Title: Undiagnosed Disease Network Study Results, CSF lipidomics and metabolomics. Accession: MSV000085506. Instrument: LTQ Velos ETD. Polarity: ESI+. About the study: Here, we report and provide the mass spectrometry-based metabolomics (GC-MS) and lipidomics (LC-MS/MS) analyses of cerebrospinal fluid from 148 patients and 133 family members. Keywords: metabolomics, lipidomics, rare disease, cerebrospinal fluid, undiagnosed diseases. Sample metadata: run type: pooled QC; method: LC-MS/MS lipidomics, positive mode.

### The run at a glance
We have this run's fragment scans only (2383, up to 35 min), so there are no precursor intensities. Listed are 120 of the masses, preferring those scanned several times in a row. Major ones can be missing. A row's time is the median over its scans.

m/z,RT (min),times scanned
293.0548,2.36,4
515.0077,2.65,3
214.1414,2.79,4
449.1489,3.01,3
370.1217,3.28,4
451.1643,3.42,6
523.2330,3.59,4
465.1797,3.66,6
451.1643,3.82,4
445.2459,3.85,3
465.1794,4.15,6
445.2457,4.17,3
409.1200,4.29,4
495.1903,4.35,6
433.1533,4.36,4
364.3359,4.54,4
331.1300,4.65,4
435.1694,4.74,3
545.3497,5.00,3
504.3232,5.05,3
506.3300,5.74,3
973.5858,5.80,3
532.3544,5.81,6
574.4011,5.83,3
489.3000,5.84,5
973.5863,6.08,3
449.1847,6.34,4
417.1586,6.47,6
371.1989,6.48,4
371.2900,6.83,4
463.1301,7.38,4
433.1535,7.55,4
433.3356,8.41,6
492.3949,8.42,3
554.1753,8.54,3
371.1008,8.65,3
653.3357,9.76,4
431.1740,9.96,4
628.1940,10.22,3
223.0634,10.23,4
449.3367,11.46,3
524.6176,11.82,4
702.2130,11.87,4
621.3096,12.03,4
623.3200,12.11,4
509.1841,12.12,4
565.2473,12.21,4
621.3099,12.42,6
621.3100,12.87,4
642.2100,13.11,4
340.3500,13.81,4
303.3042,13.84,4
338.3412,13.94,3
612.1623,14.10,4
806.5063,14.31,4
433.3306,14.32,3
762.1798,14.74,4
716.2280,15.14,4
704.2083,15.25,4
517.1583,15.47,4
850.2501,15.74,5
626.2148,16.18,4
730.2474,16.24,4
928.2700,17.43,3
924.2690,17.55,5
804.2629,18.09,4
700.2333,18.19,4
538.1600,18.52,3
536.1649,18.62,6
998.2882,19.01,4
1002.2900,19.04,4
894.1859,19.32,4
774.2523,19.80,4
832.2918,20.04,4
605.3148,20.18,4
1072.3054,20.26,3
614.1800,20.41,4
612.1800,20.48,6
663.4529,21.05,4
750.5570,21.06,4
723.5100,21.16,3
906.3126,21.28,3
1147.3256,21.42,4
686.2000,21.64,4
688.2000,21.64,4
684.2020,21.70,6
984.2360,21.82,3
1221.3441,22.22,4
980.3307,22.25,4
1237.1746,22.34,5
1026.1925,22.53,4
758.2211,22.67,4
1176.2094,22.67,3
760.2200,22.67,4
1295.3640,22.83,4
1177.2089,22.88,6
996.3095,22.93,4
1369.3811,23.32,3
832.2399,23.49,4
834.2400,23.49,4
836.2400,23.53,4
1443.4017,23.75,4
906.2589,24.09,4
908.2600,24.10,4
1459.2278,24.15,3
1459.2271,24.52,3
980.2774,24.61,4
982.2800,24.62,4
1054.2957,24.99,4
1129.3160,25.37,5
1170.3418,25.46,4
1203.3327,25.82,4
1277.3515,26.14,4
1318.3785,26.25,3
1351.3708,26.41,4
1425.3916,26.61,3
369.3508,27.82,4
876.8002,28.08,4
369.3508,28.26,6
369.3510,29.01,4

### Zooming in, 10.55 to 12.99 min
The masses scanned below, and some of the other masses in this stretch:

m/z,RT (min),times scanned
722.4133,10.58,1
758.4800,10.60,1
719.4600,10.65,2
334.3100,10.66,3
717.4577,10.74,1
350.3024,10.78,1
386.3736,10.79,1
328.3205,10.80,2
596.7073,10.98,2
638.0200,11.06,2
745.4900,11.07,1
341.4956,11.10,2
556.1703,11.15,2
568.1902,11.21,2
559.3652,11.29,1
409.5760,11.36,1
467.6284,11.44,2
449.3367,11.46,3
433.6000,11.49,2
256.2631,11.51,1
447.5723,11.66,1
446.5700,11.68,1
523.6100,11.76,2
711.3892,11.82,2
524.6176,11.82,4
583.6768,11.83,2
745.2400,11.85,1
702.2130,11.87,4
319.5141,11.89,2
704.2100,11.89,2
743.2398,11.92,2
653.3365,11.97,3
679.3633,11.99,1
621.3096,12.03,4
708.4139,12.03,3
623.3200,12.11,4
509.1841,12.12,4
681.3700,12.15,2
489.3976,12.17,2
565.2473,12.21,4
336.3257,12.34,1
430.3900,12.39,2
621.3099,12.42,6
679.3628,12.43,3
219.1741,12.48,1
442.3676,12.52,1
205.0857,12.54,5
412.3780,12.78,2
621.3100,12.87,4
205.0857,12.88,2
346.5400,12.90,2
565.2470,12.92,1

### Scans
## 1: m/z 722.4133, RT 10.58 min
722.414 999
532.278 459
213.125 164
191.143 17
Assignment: [M+Na]+ of C42H57N3O6; best candidate, uncertain: Antioxidant TH-1790, Cc1cc(C(C)(C)C)c(O)c(C)c1Cn1c(=O)n(Cc2c(C)cc(C(C)(C)C)c(O)c2C)c(=O)n(Cc2c(C)cc(C(C)(C)C)c(O)c2C)c1=O. Likely class: Benzene and substituted derivatives.
Candidates for C42H57N3O6 [M+Na]+, with the chance of each:
- 57% Antioxidant TH-1790, Cc1cc(C(C)(C)C)c(O)c(C)c1Cn1c(=O)n(Cc2c(C)cc(C(C)(C)C)c(O)c2C)c(=O)n(Cc2c(C)cc(C(C)(C)C)c(O)c2C)c1=O
- 4% CCc1cc(Cn2c(=O)n(Cc3cc(CC)c(O)c(C(C)(C)C)c3)c(=O)n(Cc3cc(CC)c(O)c(C(C)(C)C)c3)c2=O)cc(C(C)(C)C)c1O
- 4% CC(C)c1cc(Cn2c(=O)n(Cc3cc(C(C)C)c(O)c(C(C)C)c3)c(=O)n(Cc3cc(C(C)C)c(O)c(C(C)C)c3)c2=O)cc(C(C)C)c1O
- 35% not listed

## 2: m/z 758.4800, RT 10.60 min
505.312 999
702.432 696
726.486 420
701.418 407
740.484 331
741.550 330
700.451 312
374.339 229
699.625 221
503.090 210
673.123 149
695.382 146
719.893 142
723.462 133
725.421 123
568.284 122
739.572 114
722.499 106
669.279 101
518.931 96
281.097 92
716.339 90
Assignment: Candidate ion formulas, none certain: C50H64NO5+, score 0.13. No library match.

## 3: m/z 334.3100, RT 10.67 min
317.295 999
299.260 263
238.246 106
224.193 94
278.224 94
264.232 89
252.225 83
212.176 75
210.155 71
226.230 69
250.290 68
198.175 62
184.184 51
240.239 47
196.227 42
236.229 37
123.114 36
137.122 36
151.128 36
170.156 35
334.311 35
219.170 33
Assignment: The ion is C22H40NO+. A better scan would help confirm this. Some main peaks are unassigned, so the spectrum may be mixed.

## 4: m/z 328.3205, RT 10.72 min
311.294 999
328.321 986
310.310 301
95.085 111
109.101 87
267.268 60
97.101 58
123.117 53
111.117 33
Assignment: [M+H]+ of C20H41NO2; probably NAE 18:0, CCCCCCCCCCCCCCCCCC(=O)NCCO or a near isomer. Likely class: Organonitrogen compounds.
Peak assignments:
- 328.321 = C20H42NO2+ precursor
- 311.294 = C20H39O2+ (NH3 lost)
- 310.310 = C20H40NO+ (H2O lost)
- 267.268 = C18H35O+ (C2H7NO lost)
- 123.117 = C9H15+
- 109.101 = C8H13+
- 97.101 = C7H13+
- 95.085 = C7H11+

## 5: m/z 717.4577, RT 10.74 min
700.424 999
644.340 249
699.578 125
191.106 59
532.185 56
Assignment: Ion formula probably C42H61N4O6+. A better scan would help confirm this.

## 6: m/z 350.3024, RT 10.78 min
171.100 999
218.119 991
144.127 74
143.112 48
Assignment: Appears at about the same time as scan 4, and together they fit one molecule, C20H41NO2, as [M+H]+ there and [M+Na]+ here. That would make the ion C20H41NNaO2+.

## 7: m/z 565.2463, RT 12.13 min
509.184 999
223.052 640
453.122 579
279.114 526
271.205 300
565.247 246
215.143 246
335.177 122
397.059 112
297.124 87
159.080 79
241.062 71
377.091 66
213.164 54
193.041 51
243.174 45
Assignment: Ion formula probably C29H43O7P2+.
Peak assignments:
- 565.247 = C29H43O7P2+ precursor
- 509.184 = C25H35O7P2+ (C4H8 lost)
- 453.122 = C21H27O7P2+
- 397.059 = C17H19O7P2+
- 377.091 = C15H23O7P2+
- 297.124 = C15H22O4P+
- 271.205 = C19H27O+
- 243.174 = C17H23O+
- 241.062 = C11H14O4P+
- 215.143 = C15H19O+
- 213.164 = C16H21+
- 159.080 = C11H11O+

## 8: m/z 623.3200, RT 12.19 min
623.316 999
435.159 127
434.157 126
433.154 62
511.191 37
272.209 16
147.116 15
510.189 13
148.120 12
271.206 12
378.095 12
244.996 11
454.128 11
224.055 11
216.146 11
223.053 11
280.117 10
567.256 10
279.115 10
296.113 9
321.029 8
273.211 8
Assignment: Ion formula probably C33H51O7P2+. What was isolated is the M+2 isotope of that ion.

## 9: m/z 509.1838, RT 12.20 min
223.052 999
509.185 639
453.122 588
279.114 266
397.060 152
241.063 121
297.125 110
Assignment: Reads as metal adduct ion.

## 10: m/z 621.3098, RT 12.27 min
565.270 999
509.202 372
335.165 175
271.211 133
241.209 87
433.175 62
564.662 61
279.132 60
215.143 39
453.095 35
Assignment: The ion is C33H51O7P2+. A better scan would help confirm this. Some main peaks are unassigned, so the spectrum may be mixed.

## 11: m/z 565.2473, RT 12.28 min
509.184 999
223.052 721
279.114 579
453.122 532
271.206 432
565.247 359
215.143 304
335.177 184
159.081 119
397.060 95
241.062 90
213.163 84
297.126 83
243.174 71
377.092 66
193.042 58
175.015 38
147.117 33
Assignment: Ion formula probably C29H43O7P2+.
Peak assignments:
- 565.247 = C29H43O7P2+ precursor
- 509.184 = C25H35O7P2+ (C4H8 lost)
- 453.122 = C21H27O7P2+
- 397.060 = C17H19O7P2+
- 377.092 = C15H23O7P2+
- 271.206 = C19H27O+
- 243.174 = C17H23O+
- 241.062 = C11H14O4P+
- 215.143 = C15H19O+
- 213.163 = C16H21+
- 159.081 = C11H11O+

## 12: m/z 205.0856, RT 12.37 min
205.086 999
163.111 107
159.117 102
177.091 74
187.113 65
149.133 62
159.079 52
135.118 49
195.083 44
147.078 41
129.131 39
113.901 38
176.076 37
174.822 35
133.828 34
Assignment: Ion formula probably C12H13O3+. A better scan would help confirm this.

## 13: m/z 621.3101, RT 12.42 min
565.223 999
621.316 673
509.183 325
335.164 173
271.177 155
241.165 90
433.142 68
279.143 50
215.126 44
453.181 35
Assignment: The ion is C33H51O7P2+. A better scan would help confirm this.

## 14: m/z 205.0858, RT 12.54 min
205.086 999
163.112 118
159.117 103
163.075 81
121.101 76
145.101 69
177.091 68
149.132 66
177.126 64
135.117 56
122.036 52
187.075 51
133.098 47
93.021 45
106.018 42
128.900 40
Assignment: Ion formula probably C12H13O3+.

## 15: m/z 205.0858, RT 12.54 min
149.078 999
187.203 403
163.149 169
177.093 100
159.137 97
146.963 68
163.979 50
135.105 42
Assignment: Ion formula probably C12H13O3+. A better scan would help confirm this. Some main peaks are unassigned, so the spectrum may be mixed.

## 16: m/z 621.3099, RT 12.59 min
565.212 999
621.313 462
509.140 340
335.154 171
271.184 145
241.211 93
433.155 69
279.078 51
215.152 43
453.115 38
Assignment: The ion is C33H51O7P2+. A better scan would help confirm this. Some main peaks are unassigned, so the spectrum may be mixed.

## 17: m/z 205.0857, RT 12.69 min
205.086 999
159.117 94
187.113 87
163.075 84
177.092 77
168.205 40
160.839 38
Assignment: The ion is C12H13O3+. A better scan would help confirm this.

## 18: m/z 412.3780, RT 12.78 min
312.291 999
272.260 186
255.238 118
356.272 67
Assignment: Ion C25H50NO3+, likely [M+H]+ of C25H49NO3; structure open. Likely class: Fatty Acyls.
Candidates for C25H49NO3 [M+H]+, with the chance of each:
- 18% CCCCCCCCCCCCCC(=O)OCCN1C(C)(C)CC(O)CC1(C)C (in silico)
- 82% not listed
Peak assignments:
- 312.291 = C19H38NO2+
- 272.260 = C16H34NO2+

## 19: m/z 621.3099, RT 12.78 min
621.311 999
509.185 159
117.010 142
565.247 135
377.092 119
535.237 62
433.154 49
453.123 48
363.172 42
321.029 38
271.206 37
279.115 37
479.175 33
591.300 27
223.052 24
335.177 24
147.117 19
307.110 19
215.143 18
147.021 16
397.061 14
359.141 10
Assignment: [M+H]+ of C33H50O7P2; best candidate, uncertain: CC(C)(C)c1ccc(OP2OCC3(CO2)COP(=O)(Oc2ccc(C(C)(C)C)cc2C(C)(C)C)OC3)c(C(C)(C)C)c1.
Candidates for C33H50O7P2 [M+H]+, with the chance of each:
- 55% CC(C)(C)c1ccc(OP2OCC3(CO2)COP(=O)(Oc2ccc(C(C)(C)C)cc2C(C)(C)C)OC3)c(C(C)(C)C)c1
- 45% not listed
Peak assignments:
- 621.311 = C33H51O7P2+ precursor
- 591.300 = C32H49O6P2+ (CH2O lost)
- 565.247 = C29H43O7P2+ (C4H8 lost)
- 535.237 = C28H41O6P2+ (C5H10O lost)
- 509.185 = C25H35O7P2+
- 479.175 = C24H33O6P2+
- 453.123 = C21H27O7P2+
- 433.154 = C19H31O7P2+
- 397.061 = C17H19O7P2+
- 377.092 = C15H23O7P2+
- 271.206 = C19H27O+
- 223.052 = C11H12O3P+
- 215.143 = C15H19O+
- 147.117 = C11H15+
- 147.021 = C5H8O3P+

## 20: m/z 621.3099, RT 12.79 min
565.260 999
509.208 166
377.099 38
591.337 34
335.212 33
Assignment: The ion is C33H51O7P2+. A better scan would help confirm this.

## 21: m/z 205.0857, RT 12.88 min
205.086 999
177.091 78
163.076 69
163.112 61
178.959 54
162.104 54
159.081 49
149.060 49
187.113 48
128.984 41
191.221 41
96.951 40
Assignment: The ion is C12H13O3+.

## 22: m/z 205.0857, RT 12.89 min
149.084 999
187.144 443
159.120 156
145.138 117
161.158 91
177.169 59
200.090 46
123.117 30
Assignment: Ion formula probably C12H13O3+. A better scan would help confirm this. Some main peaks are unassigned, so the spectrum may be mixed.

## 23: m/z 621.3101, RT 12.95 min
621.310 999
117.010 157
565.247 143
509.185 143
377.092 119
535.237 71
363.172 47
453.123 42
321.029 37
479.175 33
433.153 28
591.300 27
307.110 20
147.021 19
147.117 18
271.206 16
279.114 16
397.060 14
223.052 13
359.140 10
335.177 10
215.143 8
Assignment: Ion C33H51O7P2+, likely [M+H]+ of C33H50O7P2; structure open. A better scan would help confirm this.
Candidates for C33H50O7P2 [M+H]+, with the chance of each:
- 26% CC(C)(C)c1ccc(OP2OCC3(CO2)COP(=O)(Oc2ccc(C(C)(C)C)cc2C(C)(C)C)OC3)c(C(C)(C)C)c1
- 3% CC(C)(C)c1ccc(OP2(=O)OCC3(CO2)COP(=O)(c2ccc(C(C)(C)C)cc2C(C)(C)C)OC3)c(C(C)(C)C)c1 (in silico)
- 71% not listed
Peak assignments:
- 621.310 = C33H51O7P2+ precursor
- 591.300 = C32H49O6P2+ (CH2O lost)
- 565.247 = C29H43O7P2+ (C4H8 lost)
- 535.237 = C28H41O6P2+ (C5H10O lost)
- 509.185 = C25H35O7P2+
- 479.175 = C24H33O6P2+
- 453.123 = C21H27O7P2+
- 433.153 = C19H31O7P2+
- 397.060 = C17H19O7P2+
- 377.092 = C15H23O7P2+
- 321.029 = C11H15O7P2+
- 271.206 = C19H27O+
- 223.052 = C11H12O3P+
- 215.143 = C15H19O+
- 147.117 = C11H15+
- 147.021 = C5H8O3P+

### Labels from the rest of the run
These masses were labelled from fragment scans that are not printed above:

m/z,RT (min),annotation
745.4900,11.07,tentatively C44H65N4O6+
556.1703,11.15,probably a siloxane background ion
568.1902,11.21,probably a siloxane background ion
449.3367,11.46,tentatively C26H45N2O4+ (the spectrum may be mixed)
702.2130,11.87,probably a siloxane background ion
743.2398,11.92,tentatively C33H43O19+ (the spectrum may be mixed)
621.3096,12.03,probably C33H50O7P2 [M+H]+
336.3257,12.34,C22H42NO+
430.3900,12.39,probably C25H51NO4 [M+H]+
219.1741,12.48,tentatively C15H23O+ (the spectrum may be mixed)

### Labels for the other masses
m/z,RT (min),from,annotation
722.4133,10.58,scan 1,"tentatively Antioxidant TH-1790, C42H57N3O6 [M+Na]+, usually a lab contaminant"
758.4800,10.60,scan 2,unassigned
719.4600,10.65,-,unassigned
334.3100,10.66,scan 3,probably C22H40NO+ (the spectrum may be mixed)
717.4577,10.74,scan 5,tentatively C42H61N4O6+
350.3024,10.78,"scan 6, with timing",probably [M+Na]+ of the molecule that gives 328.3205 (likely NAE 18:0 or an isomer)
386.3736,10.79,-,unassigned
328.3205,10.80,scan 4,"likely NAE 18:0 or an isomer, C20H41NO2 [M+H]+"
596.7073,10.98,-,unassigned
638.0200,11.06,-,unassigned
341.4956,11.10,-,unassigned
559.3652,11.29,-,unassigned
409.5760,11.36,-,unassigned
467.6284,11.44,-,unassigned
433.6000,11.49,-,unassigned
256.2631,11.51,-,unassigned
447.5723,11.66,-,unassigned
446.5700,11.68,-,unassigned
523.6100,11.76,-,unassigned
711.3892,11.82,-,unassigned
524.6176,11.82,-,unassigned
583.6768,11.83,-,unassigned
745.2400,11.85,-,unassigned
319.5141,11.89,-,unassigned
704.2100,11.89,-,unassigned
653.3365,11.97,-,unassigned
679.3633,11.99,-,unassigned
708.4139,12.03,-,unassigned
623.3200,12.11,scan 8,perhaps an isotope peak of C33H51O7P2+
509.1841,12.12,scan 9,probably a metal adduct ion
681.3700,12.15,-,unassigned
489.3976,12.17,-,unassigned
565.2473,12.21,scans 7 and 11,tentatively C29H43O7P2+
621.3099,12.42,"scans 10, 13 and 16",probably C33H51O7P2+ (the spectrum may be mixed)
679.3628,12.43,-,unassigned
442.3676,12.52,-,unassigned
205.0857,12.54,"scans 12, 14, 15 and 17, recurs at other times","tentatively C12H13O3+ (perhaps background, or a peak's tail)"
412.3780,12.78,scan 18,probably C25H49NO3 [M+H]+
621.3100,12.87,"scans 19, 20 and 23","tentatively CC(C)(C)c1ccc(OP2OCC3(CO2)COP(=O)(Oc2ccc(C(C)(C)C)cc2C(C)(C)C)OC3)c(C(C)(C)C)c1, C33H50O7P2 [M+H]+, usually a lab contaminant"
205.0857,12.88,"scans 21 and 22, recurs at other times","probably C12H13O3+ (perhaps background, or a peak's tail)"
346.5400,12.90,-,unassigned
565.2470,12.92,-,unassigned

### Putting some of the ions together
- At 10.80 min, 2 masses probably come from one molecule, likely NAE 18:0 or an isomer (C20H41NO2): 328.3205 [M+H]+ and 350.3024 [M+Na]+.